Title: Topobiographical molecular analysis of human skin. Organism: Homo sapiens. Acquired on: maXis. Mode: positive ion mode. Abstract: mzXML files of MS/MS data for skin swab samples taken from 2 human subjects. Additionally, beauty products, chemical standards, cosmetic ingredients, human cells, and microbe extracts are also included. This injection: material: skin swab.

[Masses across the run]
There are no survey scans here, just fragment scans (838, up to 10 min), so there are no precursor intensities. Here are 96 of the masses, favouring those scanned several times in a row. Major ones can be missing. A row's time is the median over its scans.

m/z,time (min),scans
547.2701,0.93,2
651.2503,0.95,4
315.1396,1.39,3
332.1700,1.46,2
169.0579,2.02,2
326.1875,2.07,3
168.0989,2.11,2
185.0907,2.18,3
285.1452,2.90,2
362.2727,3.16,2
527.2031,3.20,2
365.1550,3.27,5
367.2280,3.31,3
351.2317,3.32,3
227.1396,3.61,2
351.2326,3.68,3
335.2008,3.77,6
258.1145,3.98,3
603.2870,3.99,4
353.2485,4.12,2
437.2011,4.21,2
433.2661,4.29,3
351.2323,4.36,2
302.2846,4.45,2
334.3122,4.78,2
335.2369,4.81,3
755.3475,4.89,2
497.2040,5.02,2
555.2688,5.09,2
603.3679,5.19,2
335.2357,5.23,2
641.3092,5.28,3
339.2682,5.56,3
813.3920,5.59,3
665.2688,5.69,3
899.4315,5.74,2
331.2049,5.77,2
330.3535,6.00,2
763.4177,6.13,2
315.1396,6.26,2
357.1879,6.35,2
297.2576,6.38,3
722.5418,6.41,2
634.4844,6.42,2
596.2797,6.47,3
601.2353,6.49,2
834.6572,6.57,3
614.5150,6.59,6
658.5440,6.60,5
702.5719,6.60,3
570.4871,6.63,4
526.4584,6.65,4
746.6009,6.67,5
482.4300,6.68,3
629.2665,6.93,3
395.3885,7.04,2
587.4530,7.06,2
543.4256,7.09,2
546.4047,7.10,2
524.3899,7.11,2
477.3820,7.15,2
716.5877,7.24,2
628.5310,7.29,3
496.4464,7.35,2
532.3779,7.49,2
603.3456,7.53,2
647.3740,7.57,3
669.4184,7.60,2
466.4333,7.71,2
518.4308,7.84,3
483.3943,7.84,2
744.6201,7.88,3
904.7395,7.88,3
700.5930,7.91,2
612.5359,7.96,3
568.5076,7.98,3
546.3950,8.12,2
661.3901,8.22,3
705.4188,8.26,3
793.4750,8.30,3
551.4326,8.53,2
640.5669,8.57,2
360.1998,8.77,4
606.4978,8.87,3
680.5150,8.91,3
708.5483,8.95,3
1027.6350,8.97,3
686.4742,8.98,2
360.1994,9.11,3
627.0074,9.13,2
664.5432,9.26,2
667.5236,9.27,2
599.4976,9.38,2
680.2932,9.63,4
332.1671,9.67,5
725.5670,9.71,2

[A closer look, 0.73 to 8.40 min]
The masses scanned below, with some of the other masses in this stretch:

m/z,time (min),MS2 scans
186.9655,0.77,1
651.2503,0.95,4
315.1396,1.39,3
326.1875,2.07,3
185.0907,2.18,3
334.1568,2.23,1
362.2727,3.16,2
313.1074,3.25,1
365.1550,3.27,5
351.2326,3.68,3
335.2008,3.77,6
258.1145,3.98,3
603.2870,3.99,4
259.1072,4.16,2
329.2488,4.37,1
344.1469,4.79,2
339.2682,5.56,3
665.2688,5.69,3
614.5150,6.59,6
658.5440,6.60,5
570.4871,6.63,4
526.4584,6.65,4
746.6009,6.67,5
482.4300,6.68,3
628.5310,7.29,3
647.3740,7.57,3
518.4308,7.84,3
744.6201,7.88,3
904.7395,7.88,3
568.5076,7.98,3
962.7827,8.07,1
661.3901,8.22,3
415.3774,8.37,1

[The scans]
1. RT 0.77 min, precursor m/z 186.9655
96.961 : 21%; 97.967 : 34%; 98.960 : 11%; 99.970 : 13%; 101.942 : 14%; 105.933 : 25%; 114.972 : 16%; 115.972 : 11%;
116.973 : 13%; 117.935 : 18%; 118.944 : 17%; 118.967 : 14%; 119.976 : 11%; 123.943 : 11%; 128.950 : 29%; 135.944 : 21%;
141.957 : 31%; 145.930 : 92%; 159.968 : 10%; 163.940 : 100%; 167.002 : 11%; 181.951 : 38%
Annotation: Reads as inorganic or metal-containing ion.

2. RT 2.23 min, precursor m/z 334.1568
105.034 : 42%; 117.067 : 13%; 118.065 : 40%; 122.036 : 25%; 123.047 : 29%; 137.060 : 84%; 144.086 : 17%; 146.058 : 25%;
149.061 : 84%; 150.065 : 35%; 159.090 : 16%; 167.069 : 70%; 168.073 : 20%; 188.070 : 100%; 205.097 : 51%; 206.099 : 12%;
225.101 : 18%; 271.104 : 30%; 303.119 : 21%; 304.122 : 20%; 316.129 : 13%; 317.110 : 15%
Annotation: Tentative composition C15H25O8+. The selected precursor is its M+1 isotope peak.

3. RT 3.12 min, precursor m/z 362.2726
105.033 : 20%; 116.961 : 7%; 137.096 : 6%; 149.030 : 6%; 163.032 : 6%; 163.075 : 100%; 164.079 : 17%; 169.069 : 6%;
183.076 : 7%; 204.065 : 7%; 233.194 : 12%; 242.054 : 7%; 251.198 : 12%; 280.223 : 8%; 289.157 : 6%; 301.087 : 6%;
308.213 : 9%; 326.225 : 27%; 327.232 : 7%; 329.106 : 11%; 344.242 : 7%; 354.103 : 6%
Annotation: Tentative composition C22H36NO3+.
Peaks: 327.232: C22H31O2+ (H2O + NH3 lost); 280.223: C17H30NO2+ (C5H6O lost); 251.198: C16H27O2+; 163.075: C10H11O2+; 137.096: C9H13O+; 105.033: C7H5O+

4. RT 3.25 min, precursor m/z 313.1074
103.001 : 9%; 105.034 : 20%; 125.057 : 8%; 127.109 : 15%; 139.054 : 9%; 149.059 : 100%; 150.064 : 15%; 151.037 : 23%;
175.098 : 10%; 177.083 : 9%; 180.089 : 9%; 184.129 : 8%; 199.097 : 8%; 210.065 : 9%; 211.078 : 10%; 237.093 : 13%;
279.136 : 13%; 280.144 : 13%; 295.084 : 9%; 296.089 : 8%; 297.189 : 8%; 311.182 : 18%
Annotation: Tentative composition C18H17O5+.
Peaks: 151.037: C8H7O3+; 149.059: C9H9O2+; 139.054: C11H7+; 125.057: C7H9O2+; 105.034: C7H5O+; 103.001: C3H3O4+

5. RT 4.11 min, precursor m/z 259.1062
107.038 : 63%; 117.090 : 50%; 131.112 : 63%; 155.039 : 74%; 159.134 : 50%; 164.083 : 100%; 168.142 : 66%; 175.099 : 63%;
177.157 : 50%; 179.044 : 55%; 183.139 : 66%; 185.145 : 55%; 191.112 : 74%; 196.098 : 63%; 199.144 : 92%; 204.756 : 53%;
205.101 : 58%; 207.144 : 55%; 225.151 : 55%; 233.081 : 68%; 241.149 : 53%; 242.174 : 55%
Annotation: Tentative composition C12H16N2NaO3+. This ion alone may not settle the call.

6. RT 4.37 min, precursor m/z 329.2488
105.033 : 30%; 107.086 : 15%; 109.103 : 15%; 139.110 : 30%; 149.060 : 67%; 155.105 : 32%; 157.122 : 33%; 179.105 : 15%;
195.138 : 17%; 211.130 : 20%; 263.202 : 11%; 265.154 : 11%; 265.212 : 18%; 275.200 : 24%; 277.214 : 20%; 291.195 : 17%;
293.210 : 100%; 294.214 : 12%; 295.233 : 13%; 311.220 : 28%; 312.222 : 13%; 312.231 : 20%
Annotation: Tentative composition C22H33O2+. A better scan would help confirm this.
Peaks: 277.214: C18H29O2+ (C4H4 lost); 275.200: C18H27O2+ (C4H6 lost); 265.212: C17H29O2+ (C5H4 lost); 263.202: C17H27O2+ (C5H6 lost); 195.138: C12H19O2+; 179.105: C11H15O2+; 157.122: C9H17O2+; 155.105: C9H15O2+; 149.060: C9H9O2+; 139.110: C9H15O+; 107.086: C8H11+; 105.033: C7H5O+

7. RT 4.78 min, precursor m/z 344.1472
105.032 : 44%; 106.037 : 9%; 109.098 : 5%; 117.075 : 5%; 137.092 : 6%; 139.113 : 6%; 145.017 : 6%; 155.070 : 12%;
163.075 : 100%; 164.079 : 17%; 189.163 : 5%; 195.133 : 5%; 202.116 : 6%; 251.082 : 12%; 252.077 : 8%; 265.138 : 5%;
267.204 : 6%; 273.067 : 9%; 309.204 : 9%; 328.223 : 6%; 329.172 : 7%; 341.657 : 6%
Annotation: Composition C19H22NO5+; not identified further. A better scan would help confirm this.
Peaks: 163.075: C10H11O2+; 155.070: C8H11O3+; 105.032: C7H5O+

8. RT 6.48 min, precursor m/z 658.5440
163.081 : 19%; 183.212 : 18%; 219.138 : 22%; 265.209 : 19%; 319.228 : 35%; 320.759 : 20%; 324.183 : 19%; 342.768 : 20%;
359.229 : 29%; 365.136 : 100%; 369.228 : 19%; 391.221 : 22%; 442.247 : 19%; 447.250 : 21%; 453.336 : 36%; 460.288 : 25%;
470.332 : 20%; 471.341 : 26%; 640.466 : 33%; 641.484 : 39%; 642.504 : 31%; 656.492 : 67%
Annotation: Tentative composition C41H72NO5+. Much of the strong signal is not assigned to this ion.

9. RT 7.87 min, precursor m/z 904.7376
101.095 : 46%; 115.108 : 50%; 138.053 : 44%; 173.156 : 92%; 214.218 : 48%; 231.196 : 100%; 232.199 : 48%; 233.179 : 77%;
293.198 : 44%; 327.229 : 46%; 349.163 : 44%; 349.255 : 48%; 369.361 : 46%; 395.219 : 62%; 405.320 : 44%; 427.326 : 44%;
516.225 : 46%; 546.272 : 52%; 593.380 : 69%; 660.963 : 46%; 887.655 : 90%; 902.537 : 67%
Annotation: Tentative composition C58H98NO6+.
Peaks: 593.380: C37H53O6+; 405.320: C22H45O6+; 395.219: C25H31O4+; 349.255: C18H37O6+; 349.163: C19H25O6+; 327.229: C22H31O2+; 231.196: C13H27O3+; 101.095: C6H13O+

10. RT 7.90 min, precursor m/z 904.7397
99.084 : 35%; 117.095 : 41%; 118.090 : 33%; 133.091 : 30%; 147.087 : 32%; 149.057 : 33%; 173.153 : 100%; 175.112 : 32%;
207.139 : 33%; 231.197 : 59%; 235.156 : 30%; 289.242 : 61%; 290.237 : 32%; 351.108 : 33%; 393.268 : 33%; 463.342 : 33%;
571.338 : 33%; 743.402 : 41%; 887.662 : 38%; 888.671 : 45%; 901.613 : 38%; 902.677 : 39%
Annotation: Tentative composition C58H98NO6+.
Peaks: 463.342: C28H47O5+; 207.139: C13H19O2+; 175.112: C12H15O+; 173.153: C10H21O2+; 149.057: C9H9O2+

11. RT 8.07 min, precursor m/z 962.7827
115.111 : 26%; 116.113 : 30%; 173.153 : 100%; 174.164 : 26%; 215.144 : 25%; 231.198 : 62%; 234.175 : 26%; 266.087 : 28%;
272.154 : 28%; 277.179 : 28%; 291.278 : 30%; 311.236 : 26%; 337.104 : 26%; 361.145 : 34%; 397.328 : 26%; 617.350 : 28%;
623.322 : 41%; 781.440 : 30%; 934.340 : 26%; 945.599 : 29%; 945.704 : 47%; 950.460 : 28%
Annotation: Tentative composition C54H108NO12+. This ion alone may not settle the call.
Peaks: 397.328: C24H45O4+; 311.236: C22H31O+; 277.179: C17H25O3+; 266.087: C9H16NO8+; 215.144: C15H19O+; 173.153: C10H21O2+; 115.111: C7H15O+

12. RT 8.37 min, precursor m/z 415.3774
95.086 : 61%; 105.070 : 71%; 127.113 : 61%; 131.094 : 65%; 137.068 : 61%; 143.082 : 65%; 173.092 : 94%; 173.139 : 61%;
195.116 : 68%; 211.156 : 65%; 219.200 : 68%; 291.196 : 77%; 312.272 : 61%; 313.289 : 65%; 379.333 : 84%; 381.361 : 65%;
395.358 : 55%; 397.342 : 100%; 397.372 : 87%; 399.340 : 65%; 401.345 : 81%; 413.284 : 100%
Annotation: Tentative composition C25H51O4+.

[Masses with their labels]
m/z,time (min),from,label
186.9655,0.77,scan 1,probably an inorganic or metal-containing ion
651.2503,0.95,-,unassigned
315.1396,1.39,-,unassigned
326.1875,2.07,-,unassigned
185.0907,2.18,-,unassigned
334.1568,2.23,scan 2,perhaps an isotope peak of C15H25O8+
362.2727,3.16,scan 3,tentatively C22H36NO3+
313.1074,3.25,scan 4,tentatively C18H17O5+
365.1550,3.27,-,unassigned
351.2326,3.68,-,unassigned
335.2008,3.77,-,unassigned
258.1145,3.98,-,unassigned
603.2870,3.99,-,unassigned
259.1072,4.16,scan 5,tentatively C12H16N2NaO3+
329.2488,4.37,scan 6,tentatively C22H33O2+
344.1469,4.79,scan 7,probably C19H22NO5+
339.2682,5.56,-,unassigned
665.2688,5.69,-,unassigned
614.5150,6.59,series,"probably an ethoxylated polymer, one of a series with steps of C2H4O"
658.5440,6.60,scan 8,"tentatively C41H72NO5+ (the spectrum may be mixed), in a PEG-type series, so probably a contaminant"
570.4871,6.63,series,"probably an ethoxylated polymer, one of a series with steps of C2H4O"
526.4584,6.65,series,"probably an ethoxylated polymer, one of a series with steps of C2H4O"
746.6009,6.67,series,"probably an ethoxylated polymer, one of a series with steps of C2H4O"
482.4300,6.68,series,"probably an ethoxylated polymer, one of a series with steps of C2H4O"
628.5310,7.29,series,"probably an ethoxylated polymer, one of a series with steps of C2H4O"
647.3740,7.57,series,"probably an ethoxylated polymer, one of a series with steps of C2H4O"
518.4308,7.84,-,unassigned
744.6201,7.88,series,"probably an ethoxylated polymer, one of a series with steps of C2H4O"
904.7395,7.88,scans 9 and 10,tentatively C58H98NO6+
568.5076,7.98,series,"probably an ethoxylated polymer, one of a series with steps of C2H4O"
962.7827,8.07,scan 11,tentatively C54H108NO12+
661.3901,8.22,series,"probably an ethoxylated polymer, one of a series with steps of C2H4O"
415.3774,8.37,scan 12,tentatively C25H51O4+